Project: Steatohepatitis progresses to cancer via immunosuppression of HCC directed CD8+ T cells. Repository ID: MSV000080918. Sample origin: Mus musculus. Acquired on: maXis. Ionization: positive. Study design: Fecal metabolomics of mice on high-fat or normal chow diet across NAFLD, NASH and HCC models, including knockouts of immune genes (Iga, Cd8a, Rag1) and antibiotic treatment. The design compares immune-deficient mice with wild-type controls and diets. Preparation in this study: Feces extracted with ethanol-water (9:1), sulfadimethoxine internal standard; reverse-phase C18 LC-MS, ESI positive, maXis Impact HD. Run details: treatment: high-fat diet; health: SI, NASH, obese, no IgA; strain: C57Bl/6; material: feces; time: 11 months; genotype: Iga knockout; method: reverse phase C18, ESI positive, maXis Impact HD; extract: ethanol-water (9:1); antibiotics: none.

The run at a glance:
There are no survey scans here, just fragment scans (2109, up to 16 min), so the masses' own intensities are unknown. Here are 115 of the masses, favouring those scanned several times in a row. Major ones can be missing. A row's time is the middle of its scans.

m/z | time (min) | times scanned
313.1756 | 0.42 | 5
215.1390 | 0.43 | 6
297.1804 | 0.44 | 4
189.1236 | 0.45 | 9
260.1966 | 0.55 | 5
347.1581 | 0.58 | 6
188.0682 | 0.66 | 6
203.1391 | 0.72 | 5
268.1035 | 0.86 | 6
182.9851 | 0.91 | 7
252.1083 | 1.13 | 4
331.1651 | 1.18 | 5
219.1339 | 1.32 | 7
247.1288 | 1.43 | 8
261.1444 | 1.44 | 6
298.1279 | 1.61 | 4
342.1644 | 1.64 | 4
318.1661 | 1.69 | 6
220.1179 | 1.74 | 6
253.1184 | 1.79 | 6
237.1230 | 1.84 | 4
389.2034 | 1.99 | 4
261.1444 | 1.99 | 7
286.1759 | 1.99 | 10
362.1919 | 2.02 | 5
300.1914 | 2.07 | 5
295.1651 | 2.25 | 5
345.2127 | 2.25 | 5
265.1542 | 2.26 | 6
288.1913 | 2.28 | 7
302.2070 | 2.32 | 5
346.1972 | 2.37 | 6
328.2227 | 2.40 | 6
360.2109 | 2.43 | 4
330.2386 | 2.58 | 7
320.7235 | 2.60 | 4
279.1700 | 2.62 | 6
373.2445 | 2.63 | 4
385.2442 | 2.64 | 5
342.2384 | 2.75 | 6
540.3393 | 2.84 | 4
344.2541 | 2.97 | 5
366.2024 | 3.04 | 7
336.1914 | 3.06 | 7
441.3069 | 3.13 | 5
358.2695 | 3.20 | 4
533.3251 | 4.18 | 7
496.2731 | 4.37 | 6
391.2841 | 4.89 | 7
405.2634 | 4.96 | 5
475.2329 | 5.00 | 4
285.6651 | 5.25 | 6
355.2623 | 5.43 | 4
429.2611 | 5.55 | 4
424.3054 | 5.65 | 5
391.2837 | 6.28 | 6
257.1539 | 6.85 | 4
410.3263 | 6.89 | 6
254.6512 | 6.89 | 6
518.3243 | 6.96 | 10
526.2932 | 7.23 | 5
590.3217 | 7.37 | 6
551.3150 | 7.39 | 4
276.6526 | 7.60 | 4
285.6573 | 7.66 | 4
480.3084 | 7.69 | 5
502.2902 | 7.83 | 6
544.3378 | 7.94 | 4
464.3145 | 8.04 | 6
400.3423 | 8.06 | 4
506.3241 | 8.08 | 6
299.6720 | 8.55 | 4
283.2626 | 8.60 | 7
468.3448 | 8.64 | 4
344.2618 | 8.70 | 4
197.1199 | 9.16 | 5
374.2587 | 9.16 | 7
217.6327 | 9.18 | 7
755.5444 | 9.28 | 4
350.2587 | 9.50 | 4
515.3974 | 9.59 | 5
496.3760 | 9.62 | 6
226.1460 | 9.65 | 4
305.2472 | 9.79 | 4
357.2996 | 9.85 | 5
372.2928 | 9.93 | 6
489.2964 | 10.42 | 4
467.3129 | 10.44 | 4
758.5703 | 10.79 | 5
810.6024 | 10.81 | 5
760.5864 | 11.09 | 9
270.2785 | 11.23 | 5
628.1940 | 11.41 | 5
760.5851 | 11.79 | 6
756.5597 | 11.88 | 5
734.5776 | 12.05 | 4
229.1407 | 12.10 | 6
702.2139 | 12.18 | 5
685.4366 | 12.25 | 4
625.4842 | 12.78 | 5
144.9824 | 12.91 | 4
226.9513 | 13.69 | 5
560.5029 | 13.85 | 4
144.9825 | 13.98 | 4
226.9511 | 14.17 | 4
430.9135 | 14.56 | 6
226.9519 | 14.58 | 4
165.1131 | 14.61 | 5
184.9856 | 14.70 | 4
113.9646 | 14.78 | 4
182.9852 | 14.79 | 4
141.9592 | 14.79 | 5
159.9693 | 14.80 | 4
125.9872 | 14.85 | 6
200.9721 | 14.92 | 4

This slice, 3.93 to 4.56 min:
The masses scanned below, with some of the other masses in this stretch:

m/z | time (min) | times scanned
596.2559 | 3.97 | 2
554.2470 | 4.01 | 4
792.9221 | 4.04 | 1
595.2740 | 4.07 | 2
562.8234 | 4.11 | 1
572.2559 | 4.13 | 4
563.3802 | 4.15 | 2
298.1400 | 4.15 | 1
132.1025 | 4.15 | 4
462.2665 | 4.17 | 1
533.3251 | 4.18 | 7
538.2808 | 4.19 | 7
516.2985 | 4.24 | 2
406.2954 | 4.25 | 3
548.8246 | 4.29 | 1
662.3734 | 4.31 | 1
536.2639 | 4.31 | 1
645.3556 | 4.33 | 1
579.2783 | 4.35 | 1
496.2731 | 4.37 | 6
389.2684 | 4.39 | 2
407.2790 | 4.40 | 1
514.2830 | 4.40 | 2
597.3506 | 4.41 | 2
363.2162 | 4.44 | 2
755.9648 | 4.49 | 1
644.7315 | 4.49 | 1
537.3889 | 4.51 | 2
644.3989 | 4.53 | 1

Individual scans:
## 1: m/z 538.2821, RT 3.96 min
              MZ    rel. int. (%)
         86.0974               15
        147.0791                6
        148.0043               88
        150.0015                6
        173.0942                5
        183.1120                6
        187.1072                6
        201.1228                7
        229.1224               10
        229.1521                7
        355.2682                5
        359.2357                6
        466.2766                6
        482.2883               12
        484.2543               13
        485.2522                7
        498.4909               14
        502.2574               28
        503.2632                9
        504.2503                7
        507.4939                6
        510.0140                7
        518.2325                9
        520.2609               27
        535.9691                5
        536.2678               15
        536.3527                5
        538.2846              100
Losses from the precursor: 3 H2O to 484.2543. Tentatively Taurocholic acid, CC(CCC(=O)NCCS(=O)(=O)O)C1CCC2C3C(O)CC4CC(O)CCC4(C)C3CC(O)C12C or a related isomer (C26H45NO7S, [M+Na]+).

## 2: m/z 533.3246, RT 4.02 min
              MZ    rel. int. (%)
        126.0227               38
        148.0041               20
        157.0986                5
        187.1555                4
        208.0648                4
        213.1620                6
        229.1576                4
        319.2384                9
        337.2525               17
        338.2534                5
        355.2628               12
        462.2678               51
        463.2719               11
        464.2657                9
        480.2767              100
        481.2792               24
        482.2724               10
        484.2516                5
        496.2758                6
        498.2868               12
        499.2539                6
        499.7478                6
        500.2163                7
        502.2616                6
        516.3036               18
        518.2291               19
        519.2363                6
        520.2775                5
Elutes with scan 1, and the two masses fit one molecule, C26H45NO7S, as [M+Na]+ there and [M+NH4]+ here. That would make the ion C26H49N2O7S+.

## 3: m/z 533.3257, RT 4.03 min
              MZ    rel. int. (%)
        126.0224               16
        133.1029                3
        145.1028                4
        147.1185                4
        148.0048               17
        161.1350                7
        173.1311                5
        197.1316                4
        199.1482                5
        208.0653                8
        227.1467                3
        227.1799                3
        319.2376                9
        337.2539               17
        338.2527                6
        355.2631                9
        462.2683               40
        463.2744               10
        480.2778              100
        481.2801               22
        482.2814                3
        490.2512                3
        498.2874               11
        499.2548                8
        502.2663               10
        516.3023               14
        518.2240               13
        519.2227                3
Appears at about the same time as scan 1, and the two masses fit one molecule, C26H45NO7S, as [M+Na]+ there and [M+NH4]+ here. Without that clue: Losses from the precursor: NH3 to 516.3023. Assigned ions: 480.2778 C26H42NO5S+, 462.2683 C26H40NO4S+, 126.0224 C2H8NO3S+. Tentatively taurohyocholic acid, CC(CCC(=O)NCCS(=O)(=O)O)C1CCC2C3C(O)C(O)C4CC(O)CCC4(C)C3CCC12C or a related isomer (C26H45NO7S, [M+NH4]+).
Chance of each structure for C26H45NO7S [M+NH4]+: taurohyocholic acid, CC(CCC(=O)NCCS(=O)(=O)O)C1CCC2C3C(O)C(O)C4CC(O)CCC4(C)C3CCC12C, p=0.15 | none of these, p=0.85

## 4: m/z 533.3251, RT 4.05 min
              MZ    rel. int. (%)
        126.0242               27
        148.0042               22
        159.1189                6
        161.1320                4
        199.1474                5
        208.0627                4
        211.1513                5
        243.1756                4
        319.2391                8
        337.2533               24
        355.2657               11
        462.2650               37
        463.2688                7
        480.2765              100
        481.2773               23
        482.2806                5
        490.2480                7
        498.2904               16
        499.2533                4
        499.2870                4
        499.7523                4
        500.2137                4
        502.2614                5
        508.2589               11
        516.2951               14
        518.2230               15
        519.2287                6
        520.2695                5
Comes out with scan 1, and together they fit one molecule, C26H45NO7S, as [M+Na]+ there and [M+NH4]+ here. That would make the ion C26H49N2O7S+.

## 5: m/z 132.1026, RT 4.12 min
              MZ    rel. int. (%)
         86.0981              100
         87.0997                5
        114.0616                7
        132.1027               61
Losses from the precursor: CH2O2 to 86.0981. Best ion formula, uncertain: C6H14NO2+. This scan alone may not settle the call.

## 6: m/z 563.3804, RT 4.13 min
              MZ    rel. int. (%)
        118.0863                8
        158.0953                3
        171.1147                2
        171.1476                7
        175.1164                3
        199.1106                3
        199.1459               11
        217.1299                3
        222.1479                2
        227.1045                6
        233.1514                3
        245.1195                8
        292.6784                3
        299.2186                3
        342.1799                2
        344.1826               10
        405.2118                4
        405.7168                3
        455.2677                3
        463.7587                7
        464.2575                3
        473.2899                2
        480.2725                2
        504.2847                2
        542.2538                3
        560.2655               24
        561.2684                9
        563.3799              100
Best ion formula, uncertain: C30H51N4O6+. This scan alone may not settle the call.

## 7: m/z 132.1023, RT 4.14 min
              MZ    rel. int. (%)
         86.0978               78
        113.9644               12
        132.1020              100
Losses from the precursor: CH2O2 to 86.0978. Best ion formula, uncertain: C6H14NO2+. This scan alone may not settle the call.

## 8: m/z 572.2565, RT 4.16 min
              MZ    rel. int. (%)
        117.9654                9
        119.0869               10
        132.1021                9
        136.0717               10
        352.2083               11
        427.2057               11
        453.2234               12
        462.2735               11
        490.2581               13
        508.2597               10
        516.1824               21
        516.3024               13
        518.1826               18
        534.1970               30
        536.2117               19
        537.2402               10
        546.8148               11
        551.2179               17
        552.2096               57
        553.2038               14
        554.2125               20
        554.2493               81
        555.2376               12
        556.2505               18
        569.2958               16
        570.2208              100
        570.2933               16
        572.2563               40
Losses from the precursor: H2O to 554.2493.

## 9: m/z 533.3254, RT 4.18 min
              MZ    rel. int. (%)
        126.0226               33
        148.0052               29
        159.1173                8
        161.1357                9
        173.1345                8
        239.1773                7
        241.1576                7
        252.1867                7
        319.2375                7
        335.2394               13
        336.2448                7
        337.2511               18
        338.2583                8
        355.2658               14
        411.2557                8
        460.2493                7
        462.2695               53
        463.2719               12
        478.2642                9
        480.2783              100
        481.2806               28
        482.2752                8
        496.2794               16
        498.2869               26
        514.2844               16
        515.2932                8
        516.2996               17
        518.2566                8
This mass peaks at the same time as that of scan 1, and the two masses fit one molecule, C26H45NO7S, as [M+Na]+ there and [M+NH4]+ here. From this scan alone: Losses from the precursor: NH3 to 516.2996. Assigned ions: 516.2996 C26H46NO7S+, 480.2783 C26H42NO5S+, 462.2695 C26H40NO4S+, 355.2658 C24H35O2+, 337.2511 C19H33N2O3+, 126.0226 C2H8NO3S+. Tentatively taurohyocholic acid, CC(CCC(=O)NCCS(=O)(=O)O)C1CCC2C3C(O)C(O)C4CC(O)CCC4(C)C3CCC12C or a related isomer (C26H45NO7S, [M+NH4]+). Class: Steroids and steroid derivatives.
Chance of each structure for C26H45NO7S [M+NH4]+: taurohyocholic acid, CC(CCC(=O)NCCS(=O)(=O)O)C1CCC2C3C(O)C(O)C4CC(O)CCC4(C)C3CCC12C, p=0.14 | none of these, p=0.86

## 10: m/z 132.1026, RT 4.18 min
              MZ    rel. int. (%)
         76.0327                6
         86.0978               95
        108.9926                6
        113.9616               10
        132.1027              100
Losses from the precursor: CH2O2 to 86.0978. Composition C6H14NO2+; not identified further. This scan alone may not settle the call.

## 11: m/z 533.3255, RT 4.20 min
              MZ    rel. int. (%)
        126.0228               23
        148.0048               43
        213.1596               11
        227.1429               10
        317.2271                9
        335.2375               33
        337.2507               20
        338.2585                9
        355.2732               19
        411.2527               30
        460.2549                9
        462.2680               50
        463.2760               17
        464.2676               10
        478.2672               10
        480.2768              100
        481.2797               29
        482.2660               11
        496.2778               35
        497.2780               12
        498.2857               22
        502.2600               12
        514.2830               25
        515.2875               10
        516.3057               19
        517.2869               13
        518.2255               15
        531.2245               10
This mass peaks at the same time as that of scan 1, and the two masses fit one molecule, C26H45NO7S, as [M+Na]+ there and [M+NH4]+ here. So this ion is probably C26H49N2O7S+.

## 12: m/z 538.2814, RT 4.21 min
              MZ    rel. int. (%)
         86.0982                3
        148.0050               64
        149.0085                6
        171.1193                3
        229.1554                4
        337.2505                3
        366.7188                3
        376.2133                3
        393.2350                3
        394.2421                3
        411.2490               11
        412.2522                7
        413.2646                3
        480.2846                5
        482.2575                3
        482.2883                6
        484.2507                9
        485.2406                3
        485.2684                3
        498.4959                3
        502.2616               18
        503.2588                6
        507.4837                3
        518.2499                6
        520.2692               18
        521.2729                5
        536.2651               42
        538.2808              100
Losses from the precursor: 2 H2O to 502.2616, 3 H2O to 484.2507. Peaks explained: 376.2133 C16H35NNaO5S+, 148.0050 C2H7NNaO3S+. Ion C26H45NNaO7S+, likely [M+Na]+ of C26H45NO7S; structure open.
Chance of each structure for C26H45NO7S [M+Na]+: taurohyocholic acid, CC(CCC(=O)NCCS(=O)(=O)O)C1CCC2C3C(O)C(O)C4CC(O)CCC4(C)C3CCC12C, p=0.16 | Taurocholic acid, CC(CCC(=O)NCCS(=O)(=O)O)C1CCC2C3C(O)CC4CC(O)CCC4(C)C3CC(O)C12C, p=0.12 | CC(CCC(=O)NCCS(=O)(=O)O)C1CCC2C3CC(O)C4CC(O)CCC4(C)C3CC(O)C12C, p=0.04 | CC(CCC(=O)NCCS(=O)(=O)O)C1CCC2C3C(O)CC4CC(O)CCC4(C)C3C(O)CC12C, p=0.03 | none of these, p=0.65

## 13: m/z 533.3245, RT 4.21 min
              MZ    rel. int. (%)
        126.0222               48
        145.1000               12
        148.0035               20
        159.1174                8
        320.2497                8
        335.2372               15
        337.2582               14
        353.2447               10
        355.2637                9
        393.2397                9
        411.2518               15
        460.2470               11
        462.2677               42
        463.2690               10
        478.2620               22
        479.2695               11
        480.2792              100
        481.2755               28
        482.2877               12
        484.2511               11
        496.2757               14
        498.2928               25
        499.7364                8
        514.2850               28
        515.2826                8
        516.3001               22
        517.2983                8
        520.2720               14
This mass peaks at the same time as that of scan 1, and together they fit one molecule, C26H45NO7S, as [M+Na]+ there and [M+NH4]+ here. Losses from the precursor: NH3 to 516.3001. Peaks explained: 480.2792 C26H42NO5S+, 126.0222 C2H8NO3S+. Tentatively Taurocholic acid, CC(CCC(=O)NCCS(=O)(=O)O)C1CCC2C3C(O)CC4CC(O)CCC4(C)C3CC(O)C12C or a related isomer (C26H45NO7S, [M+NH4]+).

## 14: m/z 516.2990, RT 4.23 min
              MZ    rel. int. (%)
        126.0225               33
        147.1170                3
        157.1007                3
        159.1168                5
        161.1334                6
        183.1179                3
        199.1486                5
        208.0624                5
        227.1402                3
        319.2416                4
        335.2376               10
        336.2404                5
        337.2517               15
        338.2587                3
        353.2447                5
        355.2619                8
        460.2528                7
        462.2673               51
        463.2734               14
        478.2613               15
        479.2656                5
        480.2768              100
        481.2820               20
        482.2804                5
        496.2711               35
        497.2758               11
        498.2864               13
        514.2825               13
This mass peaks at the same time as that of scan 1, and the two masses fit one molecule, C26H45NO7S, as [M+Na]+ there and [M+H]+ here. The ion is then C26H46NO7S+.

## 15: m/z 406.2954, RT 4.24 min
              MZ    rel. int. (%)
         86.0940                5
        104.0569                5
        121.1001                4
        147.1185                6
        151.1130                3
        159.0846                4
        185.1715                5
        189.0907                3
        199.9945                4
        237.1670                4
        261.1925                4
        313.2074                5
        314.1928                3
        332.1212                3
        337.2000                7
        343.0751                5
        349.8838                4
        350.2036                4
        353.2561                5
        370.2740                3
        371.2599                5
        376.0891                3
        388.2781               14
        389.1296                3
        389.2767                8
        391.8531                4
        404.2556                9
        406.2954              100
Losses from the precursor: H2O + NH3 to 371.2599. Fragment formulas: 371.2599 C24H35O3+, 370.2740 C24H36NO2+, 151.1130 C10H15O+. Best ion formula, uncertain: C24H40NO4+.

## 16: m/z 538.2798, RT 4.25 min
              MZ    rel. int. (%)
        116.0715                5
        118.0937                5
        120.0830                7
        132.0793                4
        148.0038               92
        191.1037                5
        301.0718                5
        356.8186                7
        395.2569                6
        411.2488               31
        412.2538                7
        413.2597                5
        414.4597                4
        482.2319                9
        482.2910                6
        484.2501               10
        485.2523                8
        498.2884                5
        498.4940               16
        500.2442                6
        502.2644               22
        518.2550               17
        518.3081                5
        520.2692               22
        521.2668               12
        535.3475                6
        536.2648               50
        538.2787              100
Losses from the precursor: 3 H2O to 484.2501. Fragments with one fitting formula: 116.0715 C5H10NO2+. Candidate ion formulas, none certain: C24H45NO10P+ 0.33.

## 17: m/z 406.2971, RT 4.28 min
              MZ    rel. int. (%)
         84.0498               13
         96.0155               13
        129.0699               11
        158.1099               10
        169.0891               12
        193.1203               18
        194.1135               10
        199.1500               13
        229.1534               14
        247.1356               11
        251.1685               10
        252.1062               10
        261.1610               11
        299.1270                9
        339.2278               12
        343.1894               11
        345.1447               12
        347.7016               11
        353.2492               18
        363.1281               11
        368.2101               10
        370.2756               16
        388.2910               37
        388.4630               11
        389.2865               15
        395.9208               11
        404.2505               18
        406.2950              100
Best ion formula, uncertain: C24H40NO4+. This scan alone may not settle the call.

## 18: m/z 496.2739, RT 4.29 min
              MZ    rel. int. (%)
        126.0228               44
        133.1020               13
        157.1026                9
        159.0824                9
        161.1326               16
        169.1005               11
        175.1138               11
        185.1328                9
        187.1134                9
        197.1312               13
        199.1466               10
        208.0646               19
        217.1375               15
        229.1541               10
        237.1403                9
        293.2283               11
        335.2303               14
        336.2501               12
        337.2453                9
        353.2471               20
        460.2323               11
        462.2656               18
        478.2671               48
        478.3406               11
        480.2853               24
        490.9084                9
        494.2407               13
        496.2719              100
Losses from the precursor: H2O to 478.2671. Peaks explained: 293.2283 C22H29+, 208.0646 C7H14NO4S+, 185.1328 C14H17+, 161.1326 C12H17+, 133.1020 C10H13+, 126.0228 C2H8NO3S+. Best ion formula, uncertain: C26H42NO6S+.

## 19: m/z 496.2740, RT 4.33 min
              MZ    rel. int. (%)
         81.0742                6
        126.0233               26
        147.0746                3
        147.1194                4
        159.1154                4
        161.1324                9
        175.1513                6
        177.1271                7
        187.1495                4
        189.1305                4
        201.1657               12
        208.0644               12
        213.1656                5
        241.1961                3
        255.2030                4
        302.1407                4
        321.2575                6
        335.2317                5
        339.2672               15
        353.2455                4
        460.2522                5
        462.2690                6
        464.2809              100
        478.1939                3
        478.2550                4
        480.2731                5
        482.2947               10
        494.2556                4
Best ion formula, uncertain: C26H42NO6S+. This scan alone may not settle the call.

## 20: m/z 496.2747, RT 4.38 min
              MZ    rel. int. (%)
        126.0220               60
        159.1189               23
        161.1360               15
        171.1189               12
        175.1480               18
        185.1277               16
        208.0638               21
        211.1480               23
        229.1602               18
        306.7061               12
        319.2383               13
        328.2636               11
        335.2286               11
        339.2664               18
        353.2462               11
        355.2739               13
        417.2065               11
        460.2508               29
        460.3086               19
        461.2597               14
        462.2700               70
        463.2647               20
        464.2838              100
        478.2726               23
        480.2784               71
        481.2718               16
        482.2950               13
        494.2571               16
Best ion formula, uncertain: C26H42NO6S+. This scan alone may not settle the call.

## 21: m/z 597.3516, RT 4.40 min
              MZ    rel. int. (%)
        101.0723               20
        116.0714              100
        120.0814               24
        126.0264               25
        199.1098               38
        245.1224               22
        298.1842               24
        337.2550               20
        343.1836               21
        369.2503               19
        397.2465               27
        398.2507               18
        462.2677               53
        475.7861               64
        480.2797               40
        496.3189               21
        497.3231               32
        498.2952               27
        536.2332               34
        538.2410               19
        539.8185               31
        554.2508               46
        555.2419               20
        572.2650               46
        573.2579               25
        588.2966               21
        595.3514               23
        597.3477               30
Fragments with one fitting formula: 120.0814 C8H10N+, 116.0714 C5H10NO2+.

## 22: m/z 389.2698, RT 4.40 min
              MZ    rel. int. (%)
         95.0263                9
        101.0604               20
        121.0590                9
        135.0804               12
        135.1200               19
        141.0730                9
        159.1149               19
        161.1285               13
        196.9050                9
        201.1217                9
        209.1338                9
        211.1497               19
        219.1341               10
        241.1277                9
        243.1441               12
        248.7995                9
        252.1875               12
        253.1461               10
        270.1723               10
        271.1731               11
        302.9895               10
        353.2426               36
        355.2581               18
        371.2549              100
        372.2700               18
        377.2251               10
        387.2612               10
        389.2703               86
Composition C24H37O4+; not identified further. This scan alone may not settle the call.

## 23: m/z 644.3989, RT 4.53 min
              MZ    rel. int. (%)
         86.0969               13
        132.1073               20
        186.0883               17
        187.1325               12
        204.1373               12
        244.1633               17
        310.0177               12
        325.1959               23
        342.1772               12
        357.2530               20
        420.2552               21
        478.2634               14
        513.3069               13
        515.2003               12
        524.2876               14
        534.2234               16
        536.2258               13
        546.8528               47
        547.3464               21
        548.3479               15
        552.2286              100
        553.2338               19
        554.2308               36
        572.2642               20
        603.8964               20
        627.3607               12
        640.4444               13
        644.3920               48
Fragments with one fitting formula: 86.0969 C5H12N+.

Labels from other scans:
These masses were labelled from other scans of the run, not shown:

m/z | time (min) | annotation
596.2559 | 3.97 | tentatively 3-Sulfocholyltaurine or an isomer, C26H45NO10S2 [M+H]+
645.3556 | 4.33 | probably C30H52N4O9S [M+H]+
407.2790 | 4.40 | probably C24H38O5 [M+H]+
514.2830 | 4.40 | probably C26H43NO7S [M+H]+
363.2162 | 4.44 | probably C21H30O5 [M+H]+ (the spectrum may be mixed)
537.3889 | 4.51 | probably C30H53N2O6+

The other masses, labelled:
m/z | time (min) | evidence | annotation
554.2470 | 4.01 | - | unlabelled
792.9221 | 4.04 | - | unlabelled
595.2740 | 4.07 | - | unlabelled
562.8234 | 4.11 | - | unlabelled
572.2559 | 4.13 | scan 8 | unlabelled
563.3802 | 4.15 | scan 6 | tentatively C30H51N4O6+
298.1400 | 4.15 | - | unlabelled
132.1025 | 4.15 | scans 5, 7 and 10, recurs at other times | tentatively C6H14NO2+ (perhaps background, or a peak's tail)
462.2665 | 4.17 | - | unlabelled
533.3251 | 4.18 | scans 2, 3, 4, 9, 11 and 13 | tentatively taurohyocholic acid or an isomer, C26H45NO7S [M+NH4]+
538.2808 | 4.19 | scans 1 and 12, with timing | tentatively Taurocholic acid or an isomer, C26H45NO7S [M+Na]+, though it may just be [M+Na]+ of the molecule that gives 533.3251 (tentatively taurohyocholic acid or an isomer)
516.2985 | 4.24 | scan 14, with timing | probably [M+H]+ of the molecule that gives 533.3251 (tentatively taurohyocholic acid or an isomer)
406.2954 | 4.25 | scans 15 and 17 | tentatively C24H40NO4+
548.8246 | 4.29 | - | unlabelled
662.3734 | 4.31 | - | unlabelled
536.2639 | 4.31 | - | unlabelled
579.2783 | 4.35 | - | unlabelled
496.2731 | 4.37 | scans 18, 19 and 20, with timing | probably [M+H-H2O]+ of the molecule that gives 514.2830 (C26H43NO7S)
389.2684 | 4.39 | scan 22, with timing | probably [M+H-H2O]+ of the molecule that gives 407.2790 (C24H38O5)
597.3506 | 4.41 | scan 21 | unlabelled
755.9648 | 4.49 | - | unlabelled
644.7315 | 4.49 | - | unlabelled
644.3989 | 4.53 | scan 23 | unlabelled

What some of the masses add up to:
- At 4.18 min, 2 masses probably come from one molecule, tentatively taurohyocholic acid or an isomer (C26H45NO7S): 533.3251 [M+NH4]+ and 516.2985 [M+H]+.
- At 4.40 min, 2 masses probably come from one molecule, C24H38O5: 407.2790 [M+H]+ and 389.2684 [M+H-H2O]+.
- At 4.40 min, 2 masses probably come from one molecule, C26H43NO7S: 514.2830 [M+H]+ and 496.2731 [M+H-H2O]+.